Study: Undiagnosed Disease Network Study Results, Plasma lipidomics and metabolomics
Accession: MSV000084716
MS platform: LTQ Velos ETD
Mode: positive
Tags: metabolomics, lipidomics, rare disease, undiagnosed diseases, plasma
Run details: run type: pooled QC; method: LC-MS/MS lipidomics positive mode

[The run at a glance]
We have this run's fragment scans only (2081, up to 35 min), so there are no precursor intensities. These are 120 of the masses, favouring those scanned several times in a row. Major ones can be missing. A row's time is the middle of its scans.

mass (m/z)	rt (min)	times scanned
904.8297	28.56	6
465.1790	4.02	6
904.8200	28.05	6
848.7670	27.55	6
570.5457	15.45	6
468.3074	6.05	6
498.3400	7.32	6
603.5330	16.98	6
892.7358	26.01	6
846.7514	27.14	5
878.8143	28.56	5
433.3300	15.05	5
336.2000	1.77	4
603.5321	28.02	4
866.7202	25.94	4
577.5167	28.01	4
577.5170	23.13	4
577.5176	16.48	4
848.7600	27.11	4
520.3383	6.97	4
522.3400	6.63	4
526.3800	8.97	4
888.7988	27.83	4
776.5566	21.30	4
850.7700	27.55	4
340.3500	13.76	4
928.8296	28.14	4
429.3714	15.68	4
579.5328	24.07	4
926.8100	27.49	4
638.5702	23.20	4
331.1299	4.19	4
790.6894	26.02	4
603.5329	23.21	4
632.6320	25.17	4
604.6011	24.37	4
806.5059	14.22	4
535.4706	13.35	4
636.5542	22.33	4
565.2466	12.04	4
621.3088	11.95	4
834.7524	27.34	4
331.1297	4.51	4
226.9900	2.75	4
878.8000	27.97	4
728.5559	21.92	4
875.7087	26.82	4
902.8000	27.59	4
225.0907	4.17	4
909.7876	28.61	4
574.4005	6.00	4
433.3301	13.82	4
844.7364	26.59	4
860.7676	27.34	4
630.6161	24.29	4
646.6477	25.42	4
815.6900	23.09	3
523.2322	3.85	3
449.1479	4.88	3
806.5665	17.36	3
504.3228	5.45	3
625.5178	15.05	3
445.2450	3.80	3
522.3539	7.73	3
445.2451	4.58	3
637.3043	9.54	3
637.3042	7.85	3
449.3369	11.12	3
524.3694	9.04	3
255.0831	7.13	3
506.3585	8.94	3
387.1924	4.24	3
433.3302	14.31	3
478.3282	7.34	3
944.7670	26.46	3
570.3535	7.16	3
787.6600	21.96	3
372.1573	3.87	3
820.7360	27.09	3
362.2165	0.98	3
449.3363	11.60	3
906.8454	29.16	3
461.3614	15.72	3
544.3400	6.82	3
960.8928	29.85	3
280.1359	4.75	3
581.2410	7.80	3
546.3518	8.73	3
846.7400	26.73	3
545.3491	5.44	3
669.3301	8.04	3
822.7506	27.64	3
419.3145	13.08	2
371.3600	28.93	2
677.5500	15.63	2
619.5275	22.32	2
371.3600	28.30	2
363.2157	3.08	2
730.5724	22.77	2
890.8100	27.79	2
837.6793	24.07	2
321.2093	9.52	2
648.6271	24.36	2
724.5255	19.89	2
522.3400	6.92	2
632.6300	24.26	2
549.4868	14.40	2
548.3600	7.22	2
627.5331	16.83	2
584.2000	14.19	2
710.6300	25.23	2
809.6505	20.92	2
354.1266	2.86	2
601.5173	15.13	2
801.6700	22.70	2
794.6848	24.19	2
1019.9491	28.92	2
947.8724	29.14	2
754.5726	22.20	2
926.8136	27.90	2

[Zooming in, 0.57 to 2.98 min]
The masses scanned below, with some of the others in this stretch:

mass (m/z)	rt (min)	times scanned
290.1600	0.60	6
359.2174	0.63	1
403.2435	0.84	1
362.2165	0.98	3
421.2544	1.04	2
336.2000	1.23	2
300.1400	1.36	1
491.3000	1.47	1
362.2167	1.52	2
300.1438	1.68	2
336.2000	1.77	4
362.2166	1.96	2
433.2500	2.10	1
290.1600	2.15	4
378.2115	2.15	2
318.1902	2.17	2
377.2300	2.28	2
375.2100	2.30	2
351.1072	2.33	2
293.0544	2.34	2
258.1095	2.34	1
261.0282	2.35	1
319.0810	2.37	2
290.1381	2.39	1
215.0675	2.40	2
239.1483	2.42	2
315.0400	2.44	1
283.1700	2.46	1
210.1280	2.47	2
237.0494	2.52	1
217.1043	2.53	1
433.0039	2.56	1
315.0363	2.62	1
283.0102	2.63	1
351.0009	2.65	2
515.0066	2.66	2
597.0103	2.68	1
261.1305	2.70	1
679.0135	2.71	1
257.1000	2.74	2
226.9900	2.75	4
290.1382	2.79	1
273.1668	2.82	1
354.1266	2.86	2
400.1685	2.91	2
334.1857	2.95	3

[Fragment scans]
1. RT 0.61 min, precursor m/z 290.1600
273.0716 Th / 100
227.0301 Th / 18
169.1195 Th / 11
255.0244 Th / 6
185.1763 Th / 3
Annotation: The ion is C13H24NO6+. This scan alone may not settle the call. Much of the strong signal is not assigned to this ion.

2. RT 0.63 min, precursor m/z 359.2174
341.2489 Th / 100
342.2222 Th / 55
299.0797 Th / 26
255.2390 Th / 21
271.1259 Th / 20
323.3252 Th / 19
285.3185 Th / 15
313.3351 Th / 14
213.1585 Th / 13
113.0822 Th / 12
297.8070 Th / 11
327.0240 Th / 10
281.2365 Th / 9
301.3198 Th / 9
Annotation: Low-mass fragments fit 113.0822 C4H9N4+.

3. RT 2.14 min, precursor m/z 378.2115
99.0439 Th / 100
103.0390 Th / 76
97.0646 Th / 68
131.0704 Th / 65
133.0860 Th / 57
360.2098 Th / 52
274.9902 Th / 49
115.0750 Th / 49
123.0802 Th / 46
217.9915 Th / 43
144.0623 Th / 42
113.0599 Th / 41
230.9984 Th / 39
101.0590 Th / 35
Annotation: Tentative composition C17H32NO8+. This spectrum alone may not be enough to confirm it.
Peak assignments:
- 97.0646 C6H9O+
- 99.0439 C5H7O2+
- 101.0590 C5H9O2+
- 103.0390 C4H7O3+
- 113.0599 C6H9O2+
- 115.0750 C6H11O2+
- 123.0802 C8H11O+
- 131.0704 C6H11O3+
- 133.0860 C6H13O3+

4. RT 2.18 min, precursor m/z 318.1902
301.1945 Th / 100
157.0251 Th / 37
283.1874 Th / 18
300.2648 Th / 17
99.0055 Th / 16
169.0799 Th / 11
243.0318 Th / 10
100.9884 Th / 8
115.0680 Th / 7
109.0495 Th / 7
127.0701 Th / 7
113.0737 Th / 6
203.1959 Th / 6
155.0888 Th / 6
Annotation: The ion is C15H28NO6+. This scan alone may not settle the call. Much of the strong signal is not assigned to this ion.

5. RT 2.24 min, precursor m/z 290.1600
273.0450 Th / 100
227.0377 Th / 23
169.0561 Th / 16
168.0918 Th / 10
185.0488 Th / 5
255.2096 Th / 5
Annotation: The ion is C13H24NO6+. This scan alone may not settle the call. Much of the strong signal is not assigned to this ion.

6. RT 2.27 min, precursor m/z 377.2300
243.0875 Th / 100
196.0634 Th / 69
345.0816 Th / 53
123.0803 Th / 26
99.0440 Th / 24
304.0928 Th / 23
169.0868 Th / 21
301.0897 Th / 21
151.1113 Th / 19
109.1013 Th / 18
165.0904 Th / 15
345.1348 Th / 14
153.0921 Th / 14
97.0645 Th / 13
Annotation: Low-mass fragments fit 151.1113 C10H15O+, 123.0803 C8H11O+, 109.1013 C8H13+, 99.0440 C5H7O2+, 97.0645 C6H9O+.

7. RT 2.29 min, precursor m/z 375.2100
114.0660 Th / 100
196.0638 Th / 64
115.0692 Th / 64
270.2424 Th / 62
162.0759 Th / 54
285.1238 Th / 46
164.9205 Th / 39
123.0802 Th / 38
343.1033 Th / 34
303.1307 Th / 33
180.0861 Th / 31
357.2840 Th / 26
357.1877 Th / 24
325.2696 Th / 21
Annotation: Low-mass fragments fit 162.0759 C6H12NO4+, 123.0802 C8H11O+, 114.0660 C4H8N3O+.

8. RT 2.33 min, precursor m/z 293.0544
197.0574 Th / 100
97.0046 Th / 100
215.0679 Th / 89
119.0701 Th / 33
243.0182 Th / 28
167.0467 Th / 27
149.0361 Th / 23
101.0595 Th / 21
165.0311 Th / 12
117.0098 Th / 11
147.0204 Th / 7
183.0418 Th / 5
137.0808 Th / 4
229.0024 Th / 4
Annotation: Likely inorganic or metal-containing ion. This scan alone may not settle the call.

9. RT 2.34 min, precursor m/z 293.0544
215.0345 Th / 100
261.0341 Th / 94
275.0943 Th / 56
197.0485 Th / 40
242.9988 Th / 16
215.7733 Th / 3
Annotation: Likely inorganic or metal-containing ion. This scan alone may not settle the call.

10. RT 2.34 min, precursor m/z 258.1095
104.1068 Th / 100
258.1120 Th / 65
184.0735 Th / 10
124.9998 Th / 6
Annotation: Ranked ion formulas (unconfirmed): C8H21NO6P+ 0.76; C10H21KNO4+ 0.13. Under C8H21NO6P+: assigned product ions: 184.0735 C5H15NO4P+, 124.9998 C2H6O4P+, 104.1068 C5H14NO+.

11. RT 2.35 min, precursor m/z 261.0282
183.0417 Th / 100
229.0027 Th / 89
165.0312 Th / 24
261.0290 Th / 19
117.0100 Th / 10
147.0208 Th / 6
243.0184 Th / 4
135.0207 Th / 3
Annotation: Likely metal adduct ion.

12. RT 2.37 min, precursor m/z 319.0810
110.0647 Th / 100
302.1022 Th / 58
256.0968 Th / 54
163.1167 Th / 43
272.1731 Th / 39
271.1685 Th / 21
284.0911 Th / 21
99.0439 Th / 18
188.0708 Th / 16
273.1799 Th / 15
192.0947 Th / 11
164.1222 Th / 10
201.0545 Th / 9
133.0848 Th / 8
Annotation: Low-mass fragments fit 99.0439 C5H7O2+.

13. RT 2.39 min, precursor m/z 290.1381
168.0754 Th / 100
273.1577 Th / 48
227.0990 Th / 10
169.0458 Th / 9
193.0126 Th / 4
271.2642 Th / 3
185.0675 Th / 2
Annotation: Tentative composition C16H20NO4+. This scan alone may not settle the call. Much of the strong signal is not assigned to this ion.

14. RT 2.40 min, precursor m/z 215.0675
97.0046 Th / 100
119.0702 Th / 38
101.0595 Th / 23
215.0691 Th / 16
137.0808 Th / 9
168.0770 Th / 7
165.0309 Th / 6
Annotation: Tentative composition C6H16O6P+. Likely class: Organic phosphonic acids and derivatives.
Peak assignments:
- 97.0046 CH6O3P+
- 101.0595 C5H9O2+
- 119.0702 C5H11O3+ (CH5O3P lost)
- 165.0309 C5H10O4P+
- 215.0691 C6H16O6P+ precursor

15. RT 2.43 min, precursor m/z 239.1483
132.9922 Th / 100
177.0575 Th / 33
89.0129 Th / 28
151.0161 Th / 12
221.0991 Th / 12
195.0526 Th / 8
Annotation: The ion is C10H23O6+. This scan alone may not settle the call. Much of the strong signal is not assigned to this ion.

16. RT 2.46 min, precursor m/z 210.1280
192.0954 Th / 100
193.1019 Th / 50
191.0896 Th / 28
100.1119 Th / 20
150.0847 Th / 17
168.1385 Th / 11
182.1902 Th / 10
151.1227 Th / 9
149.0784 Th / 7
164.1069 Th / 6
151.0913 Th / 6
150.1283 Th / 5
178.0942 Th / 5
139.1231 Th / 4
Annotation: Mass differences fit NH3 to 193.1019. Low-mass fragments fit 100.1119 C6H14N+.

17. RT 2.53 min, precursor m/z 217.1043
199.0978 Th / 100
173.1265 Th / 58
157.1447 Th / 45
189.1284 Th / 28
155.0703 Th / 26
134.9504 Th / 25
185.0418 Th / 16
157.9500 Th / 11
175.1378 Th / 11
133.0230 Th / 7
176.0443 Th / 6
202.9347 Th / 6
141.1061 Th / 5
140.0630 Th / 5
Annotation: Unknown.

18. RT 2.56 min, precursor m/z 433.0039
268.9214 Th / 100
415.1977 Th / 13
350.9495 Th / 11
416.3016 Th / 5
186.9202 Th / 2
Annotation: Likely inorganic or metal-containing ion.

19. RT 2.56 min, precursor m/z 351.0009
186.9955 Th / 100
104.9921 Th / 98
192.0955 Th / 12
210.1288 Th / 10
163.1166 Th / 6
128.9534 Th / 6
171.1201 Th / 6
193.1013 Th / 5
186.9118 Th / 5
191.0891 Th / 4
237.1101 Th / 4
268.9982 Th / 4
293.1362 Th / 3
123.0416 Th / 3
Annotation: Probably not a sample metabolite as such: salt cluster ion, C8H12O8Na5+.

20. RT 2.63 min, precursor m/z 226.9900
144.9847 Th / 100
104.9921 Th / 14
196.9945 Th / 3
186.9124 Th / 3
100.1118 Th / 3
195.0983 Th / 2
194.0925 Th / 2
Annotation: Likely inorganic or metal-containing ion.

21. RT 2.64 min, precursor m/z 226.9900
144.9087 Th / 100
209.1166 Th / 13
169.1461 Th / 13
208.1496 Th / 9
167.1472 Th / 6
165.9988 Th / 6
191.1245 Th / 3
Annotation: Likely inorganic or metal-containing ion. This scan alone may not settle the call.

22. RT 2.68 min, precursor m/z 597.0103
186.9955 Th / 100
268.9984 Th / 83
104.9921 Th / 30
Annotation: Probably not a sample metabolite as such: salt cluster ion, C14H21O14Na8+.

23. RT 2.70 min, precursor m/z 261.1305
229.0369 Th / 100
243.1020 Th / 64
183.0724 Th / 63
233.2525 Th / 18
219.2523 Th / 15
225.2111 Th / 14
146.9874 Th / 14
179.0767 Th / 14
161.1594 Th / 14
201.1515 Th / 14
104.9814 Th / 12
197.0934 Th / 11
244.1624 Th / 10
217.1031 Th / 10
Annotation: The ion is C10H22NaO6+. Another ion of the same compound would help confirm this. Much of the strong signal is not assigned to this ion.

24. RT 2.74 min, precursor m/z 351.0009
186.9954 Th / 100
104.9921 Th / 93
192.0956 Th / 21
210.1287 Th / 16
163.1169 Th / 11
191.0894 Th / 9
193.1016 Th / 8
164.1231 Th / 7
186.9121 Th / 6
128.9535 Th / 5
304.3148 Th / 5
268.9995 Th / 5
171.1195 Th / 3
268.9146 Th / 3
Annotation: Probably not a sample metabolite as such: salt cluster ion, C8H12O8Na5+. This scan alone may not settle the call.

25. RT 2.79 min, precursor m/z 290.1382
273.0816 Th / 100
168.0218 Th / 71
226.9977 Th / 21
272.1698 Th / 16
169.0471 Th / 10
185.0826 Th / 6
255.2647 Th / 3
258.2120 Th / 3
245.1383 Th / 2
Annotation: Tentative composition C16H20NO4+. This scan alone may not settle the call. Much of the strong signal is not assigned to this ion.

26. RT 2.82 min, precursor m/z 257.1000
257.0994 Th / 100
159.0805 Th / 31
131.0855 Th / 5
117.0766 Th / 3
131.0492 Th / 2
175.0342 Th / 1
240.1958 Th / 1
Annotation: Tentative composition C16H17OS+.
Peak assignments:
- 131.0492 C9H7O+
- 131.0855 C10H11+
- 159.0805 C11H11O+ (C5H6S lost)
- 257.0994 C16H17OS+ precursor

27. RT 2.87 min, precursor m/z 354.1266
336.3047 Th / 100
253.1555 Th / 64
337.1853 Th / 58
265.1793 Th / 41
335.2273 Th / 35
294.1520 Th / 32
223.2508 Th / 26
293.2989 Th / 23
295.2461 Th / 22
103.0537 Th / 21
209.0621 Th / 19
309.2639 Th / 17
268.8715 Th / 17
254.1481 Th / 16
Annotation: The ion is C19H20N3O2S+. This scan alone may not settle the call. Much of the strong signal is not assigned to this ion.

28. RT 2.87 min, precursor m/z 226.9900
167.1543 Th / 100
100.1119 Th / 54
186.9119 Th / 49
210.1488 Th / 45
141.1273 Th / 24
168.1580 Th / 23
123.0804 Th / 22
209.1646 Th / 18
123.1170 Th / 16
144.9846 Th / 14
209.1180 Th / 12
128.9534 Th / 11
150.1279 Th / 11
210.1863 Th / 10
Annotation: Likely inorganic or metal-containing ion. This scan alone may not settle the call.

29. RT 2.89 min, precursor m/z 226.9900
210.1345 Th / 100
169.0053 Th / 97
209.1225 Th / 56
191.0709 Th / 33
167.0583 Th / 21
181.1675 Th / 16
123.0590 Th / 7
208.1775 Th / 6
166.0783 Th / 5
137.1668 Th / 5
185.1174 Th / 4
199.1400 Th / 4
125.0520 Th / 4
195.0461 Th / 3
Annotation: Likely inorganic or metal-containing ion. This scan alone may not settle the call.

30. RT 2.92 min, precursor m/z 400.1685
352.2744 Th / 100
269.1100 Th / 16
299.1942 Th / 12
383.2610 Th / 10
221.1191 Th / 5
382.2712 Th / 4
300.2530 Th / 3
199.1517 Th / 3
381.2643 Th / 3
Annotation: The ion is C21H26N3O3S+. This scan alone may not settle the call. Much of the strong signal is not assigned to this ion.

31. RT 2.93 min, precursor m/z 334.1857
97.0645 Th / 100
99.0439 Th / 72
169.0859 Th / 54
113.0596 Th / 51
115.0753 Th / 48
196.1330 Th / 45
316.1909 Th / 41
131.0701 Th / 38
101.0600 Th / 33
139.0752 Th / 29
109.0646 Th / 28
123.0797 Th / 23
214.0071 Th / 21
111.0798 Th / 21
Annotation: The ion is C15H28NO7+. This scan alone may not settle the call.
Peak assignments:
- 97.0645 C6H9O+
- 99.0439 C5H7O2+
- 101.0600 C5H9O2+
- 109.0646 C7H9O+
- 111.0798 C7H11O+
- 113.0596 C6H9O2+
- 115.0753 C6H11O2+
- 123.0797 C8H11O+
- 131.0701 C6H11O3+
- 139.0752 C8H11O2+
- 169.0859 C9H13O3+
- 196.1330 C11H18NO2+

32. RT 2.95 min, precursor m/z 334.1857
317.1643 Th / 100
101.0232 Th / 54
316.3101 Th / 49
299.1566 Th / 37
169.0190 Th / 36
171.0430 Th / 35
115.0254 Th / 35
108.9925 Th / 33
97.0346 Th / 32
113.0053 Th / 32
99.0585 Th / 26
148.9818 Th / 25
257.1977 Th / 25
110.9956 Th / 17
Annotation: Tentative composition C15H28NO7+. This scan alone may not settle the call. Much of the strong signal is not assigned to this ion.

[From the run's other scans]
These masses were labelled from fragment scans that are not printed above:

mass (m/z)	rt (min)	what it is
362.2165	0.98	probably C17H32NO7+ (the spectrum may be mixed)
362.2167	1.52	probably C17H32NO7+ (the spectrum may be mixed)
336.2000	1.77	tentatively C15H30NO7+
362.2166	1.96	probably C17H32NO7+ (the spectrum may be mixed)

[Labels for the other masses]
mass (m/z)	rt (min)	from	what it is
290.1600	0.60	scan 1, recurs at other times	probably C13H24NO6+ (the spectrum may be mixed) (perhaps background, or a peak's tail)
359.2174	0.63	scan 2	not assigned
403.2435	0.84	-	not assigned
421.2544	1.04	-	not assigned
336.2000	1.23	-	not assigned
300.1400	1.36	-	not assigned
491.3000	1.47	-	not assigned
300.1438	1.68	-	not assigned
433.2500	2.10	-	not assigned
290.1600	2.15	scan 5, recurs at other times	probably C13H24NO6+ (the spectrum may be mixed) (perhaps background, or a peak's tail)
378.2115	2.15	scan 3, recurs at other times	tentatively C17H32NO8+ (perhaps background, or a peak's tail)
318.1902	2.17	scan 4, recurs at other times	probably C15H28NO6+ (the spectrum may be mixed) (perhaps background, or a peak's tail)
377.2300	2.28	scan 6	not assigned
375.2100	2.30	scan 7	not assigned
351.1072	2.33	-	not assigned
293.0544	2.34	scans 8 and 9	probably an inorganic or metal-containing ion
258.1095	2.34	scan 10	not assigned
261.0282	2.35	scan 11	probably a metal adduct ion
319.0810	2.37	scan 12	not assigned
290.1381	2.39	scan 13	tentatively C16H20NO4+ (the spectrum may be mixed)
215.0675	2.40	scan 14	tentatively C6H16O6P+
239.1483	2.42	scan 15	probably C10H23O6+ (the spectrum may be mixed)
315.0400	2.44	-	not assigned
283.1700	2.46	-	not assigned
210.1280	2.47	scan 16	not assigned
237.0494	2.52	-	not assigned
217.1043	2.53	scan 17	not assigned
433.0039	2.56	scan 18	probably an inorganic or metal-containing ion
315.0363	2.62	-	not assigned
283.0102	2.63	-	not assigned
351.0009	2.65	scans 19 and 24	probably a salt cluster ion
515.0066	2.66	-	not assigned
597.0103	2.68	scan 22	probably a salt cluster ion
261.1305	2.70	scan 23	probably C10H22NaO6+ (the spectrum may be mixed)
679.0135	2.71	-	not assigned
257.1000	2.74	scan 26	tentatively C16H17OS+
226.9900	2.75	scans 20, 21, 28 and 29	probably an inorganic or metal-containing ion
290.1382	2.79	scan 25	tentatively C16H20NO4+ (the spectrum may be mixed)
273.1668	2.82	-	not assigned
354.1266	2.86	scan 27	probably C19H20N3O2S+ (the spectrum may be mixed)
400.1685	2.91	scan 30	probably C21H26N3O3S+ (the spectrum may be mixed)
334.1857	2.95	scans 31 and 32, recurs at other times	probably C15H28NO7+ (perhaps background, or a peak's tail)